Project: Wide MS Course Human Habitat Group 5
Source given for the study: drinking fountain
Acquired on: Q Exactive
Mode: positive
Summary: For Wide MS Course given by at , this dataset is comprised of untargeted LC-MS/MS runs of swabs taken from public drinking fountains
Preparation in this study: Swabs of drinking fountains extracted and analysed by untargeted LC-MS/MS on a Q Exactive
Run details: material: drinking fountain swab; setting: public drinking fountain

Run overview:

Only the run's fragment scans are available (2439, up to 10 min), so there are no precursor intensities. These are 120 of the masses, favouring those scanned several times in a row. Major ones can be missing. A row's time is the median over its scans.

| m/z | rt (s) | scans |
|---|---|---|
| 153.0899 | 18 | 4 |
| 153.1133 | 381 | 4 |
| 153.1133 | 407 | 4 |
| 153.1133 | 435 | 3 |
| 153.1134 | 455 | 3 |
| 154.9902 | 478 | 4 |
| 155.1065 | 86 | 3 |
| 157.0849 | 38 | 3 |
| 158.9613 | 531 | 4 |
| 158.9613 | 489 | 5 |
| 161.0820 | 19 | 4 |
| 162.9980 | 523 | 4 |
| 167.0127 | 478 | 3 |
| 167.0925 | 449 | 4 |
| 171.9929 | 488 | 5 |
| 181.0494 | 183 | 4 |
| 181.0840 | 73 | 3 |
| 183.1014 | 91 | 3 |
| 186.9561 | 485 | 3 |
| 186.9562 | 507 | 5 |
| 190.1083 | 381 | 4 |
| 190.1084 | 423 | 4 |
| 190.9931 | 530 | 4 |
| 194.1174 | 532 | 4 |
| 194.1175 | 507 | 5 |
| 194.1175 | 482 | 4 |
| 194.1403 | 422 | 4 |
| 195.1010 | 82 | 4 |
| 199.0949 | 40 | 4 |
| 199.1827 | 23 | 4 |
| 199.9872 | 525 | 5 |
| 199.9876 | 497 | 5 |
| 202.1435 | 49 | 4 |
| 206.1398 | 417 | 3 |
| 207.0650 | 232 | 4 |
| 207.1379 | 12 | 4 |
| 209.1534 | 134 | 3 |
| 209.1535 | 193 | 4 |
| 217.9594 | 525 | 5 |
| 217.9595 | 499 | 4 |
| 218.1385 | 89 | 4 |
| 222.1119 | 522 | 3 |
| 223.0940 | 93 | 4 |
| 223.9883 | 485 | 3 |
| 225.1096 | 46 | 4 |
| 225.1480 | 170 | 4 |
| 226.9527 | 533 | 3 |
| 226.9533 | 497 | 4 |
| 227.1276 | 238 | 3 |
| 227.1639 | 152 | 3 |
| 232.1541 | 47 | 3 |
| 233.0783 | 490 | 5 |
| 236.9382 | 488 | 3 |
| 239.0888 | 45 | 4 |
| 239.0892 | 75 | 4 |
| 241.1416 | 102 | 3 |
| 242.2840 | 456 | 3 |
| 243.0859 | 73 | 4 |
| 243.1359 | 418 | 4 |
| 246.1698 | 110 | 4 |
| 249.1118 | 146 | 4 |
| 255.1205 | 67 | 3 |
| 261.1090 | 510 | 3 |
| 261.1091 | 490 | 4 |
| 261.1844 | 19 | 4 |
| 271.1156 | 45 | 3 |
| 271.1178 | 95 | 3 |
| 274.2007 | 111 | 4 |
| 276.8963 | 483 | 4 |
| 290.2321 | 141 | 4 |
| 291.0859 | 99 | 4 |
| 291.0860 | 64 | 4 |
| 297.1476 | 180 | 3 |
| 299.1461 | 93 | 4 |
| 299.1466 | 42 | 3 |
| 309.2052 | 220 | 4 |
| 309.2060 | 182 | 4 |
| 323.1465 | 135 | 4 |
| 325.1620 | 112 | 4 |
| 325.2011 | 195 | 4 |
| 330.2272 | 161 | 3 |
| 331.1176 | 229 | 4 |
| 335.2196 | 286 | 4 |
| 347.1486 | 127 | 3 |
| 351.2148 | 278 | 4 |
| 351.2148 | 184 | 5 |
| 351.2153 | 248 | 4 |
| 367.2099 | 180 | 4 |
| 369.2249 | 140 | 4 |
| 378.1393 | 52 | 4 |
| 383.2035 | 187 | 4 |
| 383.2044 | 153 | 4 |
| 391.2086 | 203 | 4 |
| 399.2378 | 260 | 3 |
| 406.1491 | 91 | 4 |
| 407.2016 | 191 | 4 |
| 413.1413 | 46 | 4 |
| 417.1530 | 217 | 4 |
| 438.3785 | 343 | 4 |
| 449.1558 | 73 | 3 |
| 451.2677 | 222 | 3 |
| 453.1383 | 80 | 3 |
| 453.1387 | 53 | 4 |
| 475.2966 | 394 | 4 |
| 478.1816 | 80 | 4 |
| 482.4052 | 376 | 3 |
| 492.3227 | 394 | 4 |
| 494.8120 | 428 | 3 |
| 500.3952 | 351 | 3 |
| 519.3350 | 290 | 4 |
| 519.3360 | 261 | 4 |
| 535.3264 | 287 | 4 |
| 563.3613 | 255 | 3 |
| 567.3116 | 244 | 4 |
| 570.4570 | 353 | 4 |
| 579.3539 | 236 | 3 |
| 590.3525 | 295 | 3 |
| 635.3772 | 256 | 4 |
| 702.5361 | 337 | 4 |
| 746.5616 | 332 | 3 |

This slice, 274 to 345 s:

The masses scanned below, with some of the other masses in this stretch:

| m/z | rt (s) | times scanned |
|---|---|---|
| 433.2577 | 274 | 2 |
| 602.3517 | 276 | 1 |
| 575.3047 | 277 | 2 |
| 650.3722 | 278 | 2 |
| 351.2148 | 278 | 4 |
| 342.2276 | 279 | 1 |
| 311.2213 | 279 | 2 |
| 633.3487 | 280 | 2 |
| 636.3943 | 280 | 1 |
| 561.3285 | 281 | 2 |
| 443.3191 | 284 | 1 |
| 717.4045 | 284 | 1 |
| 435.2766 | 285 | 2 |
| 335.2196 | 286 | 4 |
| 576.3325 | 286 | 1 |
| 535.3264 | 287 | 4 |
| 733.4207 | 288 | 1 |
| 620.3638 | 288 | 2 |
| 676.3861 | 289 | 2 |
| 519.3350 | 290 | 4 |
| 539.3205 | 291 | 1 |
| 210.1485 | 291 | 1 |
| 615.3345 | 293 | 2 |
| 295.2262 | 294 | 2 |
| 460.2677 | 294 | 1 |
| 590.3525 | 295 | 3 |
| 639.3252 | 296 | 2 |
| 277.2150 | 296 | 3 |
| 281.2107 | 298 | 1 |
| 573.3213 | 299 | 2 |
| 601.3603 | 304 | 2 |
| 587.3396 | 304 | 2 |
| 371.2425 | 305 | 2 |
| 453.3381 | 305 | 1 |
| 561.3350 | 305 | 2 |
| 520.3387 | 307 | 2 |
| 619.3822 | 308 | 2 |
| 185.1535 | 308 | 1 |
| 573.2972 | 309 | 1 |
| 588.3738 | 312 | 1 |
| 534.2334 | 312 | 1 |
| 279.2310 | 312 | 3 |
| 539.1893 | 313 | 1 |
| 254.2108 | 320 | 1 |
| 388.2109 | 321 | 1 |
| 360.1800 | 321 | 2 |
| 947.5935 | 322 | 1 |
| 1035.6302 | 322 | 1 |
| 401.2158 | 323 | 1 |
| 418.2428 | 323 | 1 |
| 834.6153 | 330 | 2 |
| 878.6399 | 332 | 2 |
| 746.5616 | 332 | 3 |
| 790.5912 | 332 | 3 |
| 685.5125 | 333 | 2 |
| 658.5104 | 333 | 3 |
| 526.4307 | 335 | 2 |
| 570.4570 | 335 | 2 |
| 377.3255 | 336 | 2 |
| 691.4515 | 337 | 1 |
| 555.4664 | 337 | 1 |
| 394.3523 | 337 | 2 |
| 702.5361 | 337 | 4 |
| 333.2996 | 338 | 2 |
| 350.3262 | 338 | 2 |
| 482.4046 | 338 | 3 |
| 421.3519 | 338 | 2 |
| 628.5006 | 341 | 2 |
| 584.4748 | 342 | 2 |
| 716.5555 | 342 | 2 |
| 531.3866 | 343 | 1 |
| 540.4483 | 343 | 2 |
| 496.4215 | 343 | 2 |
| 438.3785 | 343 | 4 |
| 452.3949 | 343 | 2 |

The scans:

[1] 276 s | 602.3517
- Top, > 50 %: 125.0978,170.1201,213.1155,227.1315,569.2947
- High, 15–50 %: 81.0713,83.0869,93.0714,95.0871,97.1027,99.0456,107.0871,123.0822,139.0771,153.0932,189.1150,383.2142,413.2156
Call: Best ion formula, uncertain: C30H52NO11+. Another ion of the same compound would help confirm this. Some main peaks are unassigned, so the spectrum may be mixed.

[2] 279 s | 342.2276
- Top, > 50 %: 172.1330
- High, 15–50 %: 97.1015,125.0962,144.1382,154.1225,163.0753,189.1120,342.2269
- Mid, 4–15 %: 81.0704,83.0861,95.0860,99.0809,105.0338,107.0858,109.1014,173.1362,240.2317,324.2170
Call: Best ion formula, uncertain: C18H32NO5+. Confidence 0.77.
Assigned peaks:
  81.0704 C6H9+
  83.0861 C6H11+
  95.0860 C7H11+
  97.1015 C7H13+
  99.0809 C6H11O+
  105.0338 C7H5O+
  107.0858 C8H11+
  109.1014 C8H13+
  144.1382 C8H18NO+
  154.1225 C9H16NO+
  163.0753 C10H11O2+
  172.1330 C9H18NO2+
  189.1120 C9H17O4+
  240.2317 C15H30NO+
  324.2170 C18H30NO4+ (H2O lost)
  342.2269 C18H32NO5+ precursor

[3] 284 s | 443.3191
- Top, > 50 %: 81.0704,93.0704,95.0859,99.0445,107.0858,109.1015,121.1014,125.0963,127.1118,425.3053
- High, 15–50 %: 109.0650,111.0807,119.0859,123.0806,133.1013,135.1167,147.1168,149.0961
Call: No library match. Candidate ion formulas, none certain: C25H47O4S+ 0.67. If C25H47O4S+: assigned product ions: 147.1168 C11H15+, 135.1167 C10H15+, 127.1118 C8H15O+, 119.0859 C9H11+, 111.0807 C7H11O+, 109.1015 C8H13+, 109.0650 C7H9O+, 107.0858 C8H11+, 99.0445 C5H7O2+, 95.0859 C7H11+, 93.0704 C7H9+, 81.0704 C6H9+.

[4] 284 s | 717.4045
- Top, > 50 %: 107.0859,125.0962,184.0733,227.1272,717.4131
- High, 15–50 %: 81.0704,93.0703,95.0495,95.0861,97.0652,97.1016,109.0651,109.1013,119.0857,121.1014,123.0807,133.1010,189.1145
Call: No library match. Candidate ion formulas, none certain: C36H61O14+ 0.61. The first would be C36H60O14 as [M+H]+. If C36H61O14+: assigned product ions: 227.1272 C12H19O4+, 119.0857 C9H11+, 109.1013 C8H13+, 109.0651 C7H9O+, 107.0859 C8H11+, 97.1016 C7H13+, 97.0652 C6H9O+, 95.0861 C7H11+, 95.0495 C6H7O+, 93.0703 C7H9+, 81.0704 C6H9+.

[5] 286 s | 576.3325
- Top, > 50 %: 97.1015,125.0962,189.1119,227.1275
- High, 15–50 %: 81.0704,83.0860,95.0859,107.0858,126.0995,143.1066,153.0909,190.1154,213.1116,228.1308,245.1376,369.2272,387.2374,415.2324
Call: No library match. Formula: undetermined. By mass alone: 107.0858 C8H11+, 97.1015 C7H13+, 95.0859 C7H11+, 83.0860 C6H11+, 81.0704 C6H9+.

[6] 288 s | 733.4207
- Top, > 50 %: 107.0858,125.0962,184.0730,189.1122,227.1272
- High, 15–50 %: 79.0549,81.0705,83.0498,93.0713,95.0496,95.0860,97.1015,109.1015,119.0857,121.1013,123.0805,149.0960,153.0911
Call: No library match. Candidate ion formulas, none certain: C33H65O17+ 0.57. The first would be C33H64O17 as [M+H]+. If C33H65O17+: peaks explained: 227.1272 C12H19O4+, 189.1122 C9H17O4+, 119.0857 C9H11+, 109.1015 C8H13+, 107.0858 C8H11+, 97.1015 C7H13+, 95.0860 C7H11+, 95.0496 C6H7O+, 83.0498 C5H7O+, 81.0705 C6H9+, 79.0549 C6H7+.

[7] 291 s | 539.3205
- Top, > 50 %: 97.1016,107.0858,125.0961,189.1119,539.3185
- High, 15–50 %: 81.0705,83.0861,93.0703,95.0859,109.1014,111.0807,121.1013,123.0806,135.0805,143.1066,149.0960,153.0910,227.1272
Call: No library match. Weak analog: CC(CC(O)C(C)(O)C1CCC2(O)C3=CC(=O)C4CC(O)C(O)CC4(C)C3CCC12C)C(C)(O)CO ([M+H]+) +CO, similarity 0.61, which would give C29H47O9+. Candidate ion formulas, none certain: C29H47O9+ 0.81. If C29H47O9+: assigned ions: 227.1272 C12H19O4+, 189.1119 C9H17O4+, 143.1066 C8H15O2+, 111.0807 C7H11O+, 109.1014 C8H13+, 107.0858 C8H11+, 97.1016 C7H13+, 95.0859 C7H11+, 93.0703 C7H9+, 83.0861 C6H11+, 81.0705 C6H9+.

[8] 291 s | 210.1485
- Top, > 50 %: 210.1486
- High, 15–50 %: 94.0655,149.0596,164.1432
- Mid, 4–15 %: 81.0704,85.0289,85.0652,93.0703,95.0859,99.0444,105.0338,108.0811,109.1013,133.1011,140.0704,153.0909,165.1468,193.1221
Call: The ion is C12H20NO2+. Confidence 1.00.
Assigned peaks:
  81.0704 C6H9+
  85.0289 C4H5O2+
  85.0652 C5H9O+
  93.0703 C7H9+
  94.0655 C6H8N+
  95.0859 C7H11+
  99.0444 C5H7O2+
  105.0338 C7H5O+
  108.0811 C7H10N+
  109.1013 C8H13+
  140.0704 C7H10NO2+ (C5H10 lost)
  164.1432 C11H18N+ (CH2O2 lost)
  193.1221 C12H17O2+ (NH3 lost)
  210.1486 C12H20NO2+ precursor

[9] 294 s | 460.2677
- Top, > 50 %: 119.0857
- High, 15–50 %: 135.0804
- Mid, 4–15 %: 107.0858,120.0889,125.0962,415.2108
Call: Formula only (level 4): C25H35N5O2, [M+Na]+.
Assigned peaks:
  107.0858 C8H11+
  119.0857 C9H11+
  415.2108 C23H28N4NaO2+ (C2H7N lost)

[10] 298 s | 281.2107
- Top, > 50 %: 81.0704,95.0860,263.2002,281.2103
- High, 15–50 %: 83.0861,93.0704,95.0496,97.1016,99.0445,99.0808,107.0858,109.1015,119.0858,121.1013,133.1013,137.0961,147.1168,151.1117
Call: Ion C17H29O3+, likely [M+H]+ of C17H28O3; structure open. Confidence 0.97.
Assigned peaks:
  81.0704 C6H9+
  83.0861 C6H11+
  93.0704 C7H9+
  95.0496 C6H7O+
  95.0860 C7H11+
  97.1016 C7H13+
  99.0445 C5H7O2+
  99.0808 C6H11O+
  107.0858 C8H11+
  109.1015 C8H13+
  119.0858 C9H11+
  137.0961 C9H13O+
  147.1168 C11H15+
  151.1117 C10H15O+
  263.2002 C17H27O2+ (H2O lost)
  281.2103 C17H29O3+ precursor

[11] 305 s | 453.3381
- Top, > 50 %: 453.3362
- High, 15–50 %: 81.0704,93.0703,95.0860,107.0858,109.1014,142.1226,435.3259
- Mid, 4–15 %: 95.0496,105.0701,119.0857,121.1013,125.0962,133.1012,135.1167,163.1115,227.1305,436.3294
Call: The ion is C30H45O3+. Confidence 1.00.
Assigned peaks:
  81.0704 C6H9+
  93.0703 C7H9+
  95.0496 C6H7O+
  95.0860 C7H11+
  105.0701 C8H9+
  107.0858 C8H11+
  109.1014 C8H13+
  119.0857 C9H11+
  135.1167 C10H15+
  163.1115 C11H15O+
  435.3259 C30H43O2+ (H2O lost)
  453.3362 C30H45O3+ precursor

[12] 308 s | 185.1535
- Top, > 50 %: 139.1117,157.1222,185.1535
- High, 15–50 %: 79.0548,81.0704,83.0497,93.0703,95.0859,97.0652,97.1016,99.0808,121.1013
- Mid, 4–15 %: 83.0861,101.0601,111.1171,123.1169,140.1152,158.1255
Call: The ion is C11H21O2+. Confidence 0.99.
Assigned peaks:
  79.0548 C6H7+
  81.0704 C6H9+
  83.0497 C5H7O+
  83.0861 C6H11+
  93.0703 C7H9+
  95.0859 C7H11+ (C4H10O2 lost)
  97.0652 C6H9O+ (C5H12O lost)
  97.1016 C7H13+ (C4H8O2 lost)
  99.0808 C6H11O+ (C5H10O lost)
  101.0601 C5H9O2+ (C6H12 lost)
  111.1171 C8H15+ (C3H6O2 lost)
  123.1169 C9H15+ (C2H6O2 lost)
  139.1117 C9H15O+ (C2H6O lost)
  157.1222 C9H17O2+ (C2H4 lost)
  185.1535 C11H21O2+ precursor

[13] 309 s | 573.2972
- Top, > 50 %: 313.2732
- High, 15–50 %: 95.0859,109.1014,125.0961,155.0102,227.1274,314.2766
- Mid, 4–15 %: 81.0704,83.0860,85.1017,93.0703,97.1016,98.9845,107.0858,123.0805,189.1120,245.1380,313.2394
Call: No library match. Formula: undetermined. By mass alone: 109.1014 C8H13+, 107.0858 C8H11+, 97.1016 C7H13+, 95.0859 C7H11+, 93.0703 C7H9+, 85.1017 C6H13+, 83.0860 C6H11+, 81.0704 C6H9+.

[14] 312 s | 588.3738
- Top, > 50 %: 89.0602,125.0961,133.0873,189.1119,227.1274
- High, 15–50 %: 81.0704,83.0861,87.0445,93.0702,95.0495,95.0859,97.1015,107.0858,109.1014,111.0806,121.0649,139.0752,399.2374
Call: Best ion formula, uncertain: C30H54NO10+.
Assigned peaks:
  81.0704 C6H9+
  83.0861 C6H11+
  87.0445 C4H7O2+
  89.0602 C4H9O2+
  93.0702 C7H9+
  95.0495 C6H7O+
  95.0859 C7H11+
  97.1015 C7H13+
  107.0858 C8H11+
  109.1014 C8H13+
  111.0806 C7H11O+
  121.0649 C8H9O+
  139.0752 C8H11O2+
  189.1119 C9H17O4+
  227.1274 C12H19O4+
  399.2374 C21H35O7+

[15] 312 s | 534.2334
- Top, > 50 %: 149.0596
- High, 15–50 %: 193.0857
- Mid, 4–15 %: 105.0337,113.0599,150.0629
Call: Ion C27H36NO10+, likely [M+NH4]+ of C27H32O10; structure open. Confidence 0.96.
Assigned peaks:
  105.0337 C7H5O+
  113.0599 C6H9O2+
  149.0596 C9H9O2+
  193.0857 C11H13O3+
Chance of each structure for C27H32O10 [M+NH4]+:
  O=C(CCCC(=O)OCCOCCOC(=O)c1ccccc1)OCCOCCOC(=O)c1ccccc1 (in silico) (0.20)
  something else (0.80)

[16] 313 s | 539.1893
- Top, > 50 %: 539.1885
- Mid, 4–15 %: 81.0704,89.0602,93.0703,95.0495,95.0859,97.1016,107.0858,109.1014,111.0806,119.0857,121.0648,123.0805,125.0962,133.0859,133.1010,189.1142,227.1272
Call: Appears at about the same time as scan 15, and the two masses fit one molecule, C27H32O10, as [M+NH4]+ there and [M+Na]+ here. So this ion is probably C27H32NaO10+.
Assigned peaks:
  81.0704 C6H9+
  89.0602 C4H9O2+
  93.0703 C7H9+
  95.0495 C6H7O+
  95.0859 C7H11+
  97.1016 C7H13+
  107.0858 C8H11+
  109.1014 C8H13+
  111.0806 C7H11O+
  119.0857 C9H11+
  121.0648 C8H9O+
  227.1272 C12H19O4+
  539.1885 C27H32NaO10+ precursor

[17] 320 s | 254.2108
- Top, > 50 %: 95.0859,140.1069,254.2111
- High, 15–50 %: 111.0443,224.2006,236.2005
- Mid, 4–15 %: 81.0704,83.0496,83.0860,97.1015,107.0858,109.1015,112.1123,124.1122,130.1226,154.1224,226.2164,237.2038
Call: The ion is C15H28NO2+. Confidence 0.93.
Assigned peaks:
  81.0704 C6H9+
  83.0496 C5H7O+
  83.0860 C6H11+
  95.0859 C7H11+
  97.1015 C7H13+
  107.0858 C8H11+
  109.1015 C8H13+
  111.0443 C6H7O2+
  112.1123 C7H14N+
  124.1122 C8H14N+
  130.1226 C7H16NO+
  140.1069 C8H14NO+
  154.1224 C9H16NO+
  224.2006 C14H26NO+ (CH2O lost)
  226.2164 C14H28NO+ (CO lost)
  236.2005 C15H26NO+ (H2O lost)
  254.2111 C15H28NO2+ precursor

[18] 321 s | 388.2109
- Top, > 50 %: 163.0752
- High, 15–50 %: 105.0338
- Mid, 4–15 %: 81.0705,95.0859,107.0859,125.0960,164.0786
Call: The ion is C22H30NO5+. Confidence 0.98.
Assigned peaks:
  81.0705 C6H9+
  95.0859 C7H11+
  105.0338 C7H5O+
  107.0859 C8H11+
  163.0752 C10H11O2+

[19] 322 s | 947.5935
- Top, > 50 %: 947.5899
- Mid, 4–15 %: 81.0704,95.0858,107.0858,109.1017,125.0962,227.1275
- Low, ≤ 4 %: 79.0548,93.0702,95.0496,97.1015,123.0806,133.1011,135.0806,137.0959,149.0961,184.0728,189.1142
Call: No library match. Formula: undetermined. By mass alone: 109.1017 C8H13+, 107.0858 C8H11+, 97.1015 C7H13+, 95.0858 C7H11+, 95.0496 C6H7O+, 93.0702 C7H9+, 81.0704 C6H9+, 79.0548 C6H7+.

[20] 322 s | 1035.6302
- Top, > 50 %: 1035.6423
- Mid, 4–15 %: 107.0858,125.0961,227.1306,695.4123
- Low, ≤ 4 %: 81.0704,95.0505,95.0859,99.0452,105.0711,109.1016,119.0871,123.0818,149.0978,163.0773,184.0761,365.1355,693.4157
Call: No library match. Formula: undetermined. By mass alone: 109.1016 C8H13+, 107.0858 C8H11+, 95.0859 C7H11+, 81.0704 C6H9+.

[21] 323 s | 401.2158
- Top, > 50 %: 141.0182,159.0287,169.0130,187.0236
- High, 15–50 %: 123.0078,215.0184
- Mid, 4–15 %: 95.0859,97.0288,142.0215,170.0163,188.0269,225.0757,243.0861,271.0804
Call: Ion C20H33O8+, likely [M+H]+ of C20H32O8; structure open. Confidence 0.98. Class: Carboxylic acids and derivatives.
Assigned peaks:
  95.0859 C7H11+
  97.0288 C5H5O2+
  141.0182 C6H5O4+
  159.0287 C6H7O5+
  169.0130 C7H5O5+
  187.0236 C7H7O6+
  215.0184 C8H7O7+
  225.0757 C11H13O5+
  243.0861 C11H15O6+
  271.0804 C12H15O7+

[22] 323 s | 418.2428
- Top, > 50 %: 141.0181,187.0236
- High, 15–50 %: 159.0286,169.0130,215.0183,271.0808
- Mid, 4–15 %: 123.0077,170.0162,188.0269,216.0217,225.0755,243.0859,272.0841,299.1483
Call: Comes out with scan 21, and the two masses fit one molecule, C20H32O8, as [M+H]+ there and [M+NH4]+ here. The ion is then C20H36NO8+.
Assigned peaks:
  141.0181 C6H5O4+
  159.0286 C6H7O5+
  169.0130 C7H5O5+
  187.0236 C7H7O6+
  215.0183 C8H7O7+
  225.0755 C11H13O5+
  243.0859 C11H15O6+
  299.1483 C15H23O6+

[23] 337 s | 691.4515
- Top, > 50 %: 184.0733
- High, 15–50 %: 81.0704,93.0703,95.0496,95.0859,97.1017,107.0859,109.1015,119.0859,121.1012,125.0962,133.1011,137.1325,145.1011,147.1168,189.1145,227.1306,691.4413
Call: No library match. Candidate ion formulas, none certain: C38H63N2O9+ 0.14. By mass alone: 147.1168 C11H15+, 145.1011 C11H13+, 137.1325 C10H17+, 119.0859 C9H11+, 109.1015 C8H13+, 107.0859 C8H11+, 97.1017 C7H13+, 95.0859 C7H11+, 95.0496 C6H7O+, 93.0703 C7H9+, 81.0704 C6H9+.

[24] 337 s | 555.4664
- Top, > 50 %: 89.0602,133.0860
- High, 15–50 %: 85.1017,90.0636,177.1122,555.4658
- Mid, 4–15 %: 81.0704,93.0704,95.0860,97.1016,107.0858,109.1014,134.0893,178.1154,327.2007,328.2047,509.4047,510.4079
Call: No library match. Formula: undetermined. Mass differences fit C2H7N to 510.4079. By mass alone: 109.1014 C8H13+, 107.0858 C8H11+, 97.1016 C7H13+, 95.0860 C7H11+, 93.0704 C7H9+, 89.0602 C4H9O2+, 85.1017 C6H13+, 81.0704 C6H9+. Commonly read as 89.0602 (polyethylene glycol unit), though other structures fit.

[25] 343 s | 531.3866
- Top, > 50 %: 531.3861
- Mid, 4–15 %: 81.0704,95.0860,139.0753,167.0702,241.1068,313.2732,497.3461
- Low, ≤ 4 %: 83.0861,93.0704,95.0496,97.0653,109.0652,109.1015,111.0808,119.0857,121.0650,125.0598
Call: Ion C27H56NaO8+, likely [M+Na]+ of C27H56O8; structure open. Another ion of the same compound would help confirm this. Confidence 0.87.
Assigned peaks:
  81.0704 C6H9+
  83.0861 C6H11+
  93.0704 C7H9+
  95.0496 C6H7O+
  95.0860 C7H11+
  97.0653 C6H9O+
  109.0652 C7H9O+
  109.1015 C8H13+
  111.0808 C7H11O+
  119.0857 C9H11+
  121.0650 C8H9O+
  125.0598 C7H9O2+
  139.0753 C8H11O2+
  167.0702 C9H11O3+
  313.2732 C19H37O3+
  531.3861 C27H56NaO8+ precursor

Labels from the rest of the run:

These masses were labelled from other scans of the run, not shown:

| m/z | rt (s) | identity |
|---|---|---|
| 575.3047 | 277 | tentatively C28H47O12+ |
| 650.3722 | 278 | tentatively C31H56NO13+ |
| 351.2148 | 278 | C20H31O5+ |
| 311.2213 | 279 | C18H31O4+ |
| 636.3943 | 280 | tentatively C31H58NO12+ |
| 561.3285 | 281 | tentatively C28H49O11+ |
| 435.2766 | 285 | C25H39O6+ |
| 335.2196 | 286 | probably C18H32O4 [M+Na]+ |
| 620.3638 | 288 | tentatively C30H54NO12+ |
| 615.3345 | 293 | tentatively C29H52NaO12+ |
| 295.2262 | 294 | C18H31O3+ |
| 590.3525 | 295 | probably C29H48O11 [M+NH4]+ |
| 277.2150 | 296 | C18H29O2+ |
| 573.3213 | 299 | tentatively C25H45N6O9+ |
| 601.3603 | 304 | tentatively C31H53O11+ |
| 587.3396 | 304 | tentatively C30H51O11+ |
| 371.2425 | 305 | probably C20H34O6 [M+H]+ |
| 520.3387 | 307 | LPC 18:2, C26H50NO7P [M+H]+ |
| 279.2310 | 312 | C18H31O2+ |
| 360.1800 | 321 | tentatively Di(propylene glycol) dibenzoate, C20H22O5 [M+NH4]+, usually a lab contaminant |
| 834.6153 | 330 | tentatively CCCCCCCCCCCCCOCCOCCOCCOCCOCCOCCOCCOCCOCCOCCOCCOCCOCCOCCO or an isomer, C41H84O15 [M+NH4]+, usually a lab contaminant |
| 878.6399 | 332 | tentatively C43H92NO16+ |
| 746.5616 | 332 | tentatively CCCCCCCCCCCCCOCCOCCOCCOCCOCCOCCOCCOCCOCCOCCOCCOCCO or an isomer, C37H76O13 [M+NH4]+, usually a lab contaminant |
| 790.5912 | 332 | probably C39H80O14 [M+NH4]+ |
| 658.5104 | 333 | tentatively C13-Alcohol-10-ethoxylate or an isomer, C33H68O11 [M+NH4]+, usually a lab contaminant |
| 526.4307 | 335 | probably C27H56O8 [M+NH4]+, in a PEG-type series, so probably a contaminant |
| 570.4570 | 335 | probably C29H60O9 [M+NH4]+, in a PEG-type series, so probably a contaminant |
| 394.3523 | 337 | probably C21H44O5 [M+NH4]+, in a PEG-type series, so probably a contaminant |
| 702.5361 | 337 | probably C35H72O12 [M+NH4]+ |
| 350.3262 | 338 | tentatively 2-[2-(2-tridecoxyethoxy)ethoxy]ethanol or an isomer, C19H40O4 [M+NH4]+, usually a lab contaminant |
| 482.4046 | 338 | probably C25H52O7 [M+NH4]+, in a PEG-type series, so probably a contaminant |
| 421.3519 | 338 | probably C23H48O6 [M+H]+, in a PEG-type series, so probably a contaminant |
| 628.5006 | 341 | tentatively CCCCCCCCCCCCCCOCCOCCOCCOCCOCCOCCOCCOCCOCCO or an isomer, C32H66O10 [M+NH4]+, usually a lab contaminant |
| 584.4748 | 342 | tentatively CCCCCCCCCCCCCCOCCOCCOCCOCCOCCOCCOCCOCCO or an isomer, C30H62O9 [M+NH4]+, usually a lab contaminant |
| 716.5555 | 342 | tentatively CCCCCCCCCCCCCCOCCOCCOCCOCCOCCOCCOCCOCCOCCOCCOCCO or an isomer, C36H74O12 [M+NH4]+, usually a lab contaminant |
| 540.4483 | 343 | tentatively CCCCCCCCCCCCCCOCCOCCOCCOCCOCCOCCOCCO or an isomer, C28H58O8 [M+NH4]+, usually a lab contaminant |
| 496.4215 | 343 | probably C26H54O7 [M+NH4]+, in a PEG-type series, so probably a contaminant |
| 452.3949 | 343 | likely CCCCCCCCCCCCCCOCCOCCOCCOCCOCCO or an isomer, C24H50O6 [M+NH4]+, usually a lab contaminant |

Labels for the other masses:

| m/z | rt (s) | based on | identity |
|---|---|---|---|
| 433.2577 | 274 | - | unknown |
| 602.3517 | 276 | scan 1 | tentatively C30H52NO11+ (the spectrum may be mixed) |
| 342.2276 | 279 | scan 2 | tentatively C18H32NO5+ |
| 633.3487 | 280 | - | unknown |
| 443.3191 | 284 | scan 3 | unknown |
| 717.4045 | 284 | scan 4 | unknown |
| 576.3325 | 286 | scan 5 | unknown |
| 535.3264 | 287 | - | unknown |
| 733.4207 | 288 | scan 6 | unknown |
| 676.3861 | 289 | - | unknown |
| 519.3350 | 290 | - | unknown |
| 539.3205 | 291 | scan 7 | unknown |
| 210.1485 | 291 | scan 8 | C12H20NO2+ |
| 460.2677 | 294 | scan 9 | probably C25H35N5O2 [M+Na]+ |
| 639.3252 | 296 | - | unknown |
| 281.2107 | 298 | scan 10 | probably C17H28O3 [M+H]+ |
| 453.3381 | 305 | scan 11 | C30H45O3+ |
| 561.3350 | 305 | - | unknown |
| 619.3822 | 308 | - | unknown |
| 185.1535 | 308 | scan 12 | C11H21O2+ |
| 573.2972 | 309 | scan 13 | unknown |
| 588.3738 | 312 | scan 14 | tentatively C30H54NO10+ |
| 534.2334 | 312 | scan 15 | probably C27H32O10 [M+NH4]+ |
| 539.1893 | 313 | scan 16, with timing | probably [M+Na]+ of the molecule that gives 534.2334 (C27H32O10) |
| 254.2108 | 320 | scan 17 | C15H28NO2+ |
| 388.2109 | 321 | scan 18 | C22H30NO5+ |
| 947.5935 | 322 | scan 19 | unknown |
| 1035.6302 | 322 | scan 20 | unknown |
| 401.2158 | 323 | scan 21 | probably C20H32O8 [M+H]+ |
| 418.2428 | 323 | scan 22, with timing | probably [M+NH4]+ of the molecule that gives 401.2158 (C20H32O8) |
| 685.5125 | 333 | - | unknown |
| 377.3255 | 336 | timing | probably [M+H]+ of the molecule that gives 394.3523 (C21H44O5), in a PEG-type series, so probably a contaminant |
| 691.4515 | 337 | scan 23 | unknown |
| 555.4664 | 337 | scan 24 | unknown |
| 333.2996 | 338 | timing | probably [M+H]+ of the molecule that gives 350.3262 (tentatively 2-[2-(2-tridecoxyethoxy)ethoxy]ethanol or an isomer), usually a lab contaminant |
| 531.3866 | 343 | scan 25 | probably C27H56O8 [M+Na]+ |
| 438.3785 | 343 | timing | probably [M+NH4]+ of the molecule that gives 421.3519 (C23H48O6), in a PEG-type series, so probably a contaminant |

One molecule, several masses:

- At 312 s, 2 masses probably come from one molecule, C27H32O10: 534.2334 [M+NH4]+ and 539.1893 [M+Na]+.
- At 323 s, 2 masses probably come from one molecule, C20H32O8: 401.2158 [M+H]+ and 418.2428 [M+NH4]+.
- At 337 s, 2 masses probably come from one molecule, C21H44O5, in a PEG-type series, so probably a contaminant: 394.3523 [M+NH4]+ and 377.3255 [M+H]+.
- At 338 s, 2 masses probably come from one molecule, tentatively 2-[2-(2-tridecoxyethoxy)ethoxy]ethanol or an isomer (C19H40O4), usually a lab contaminant: 350.3262 [M+NH4]+ and 333.2996 [M+H]+.
- At 338 s, 2 masses probably come from one molecule, C23H48O6, in a PEG-type series, so probably a contaminant: 421.3519 [M+H]+ and 438.3785 [M+NH4]+.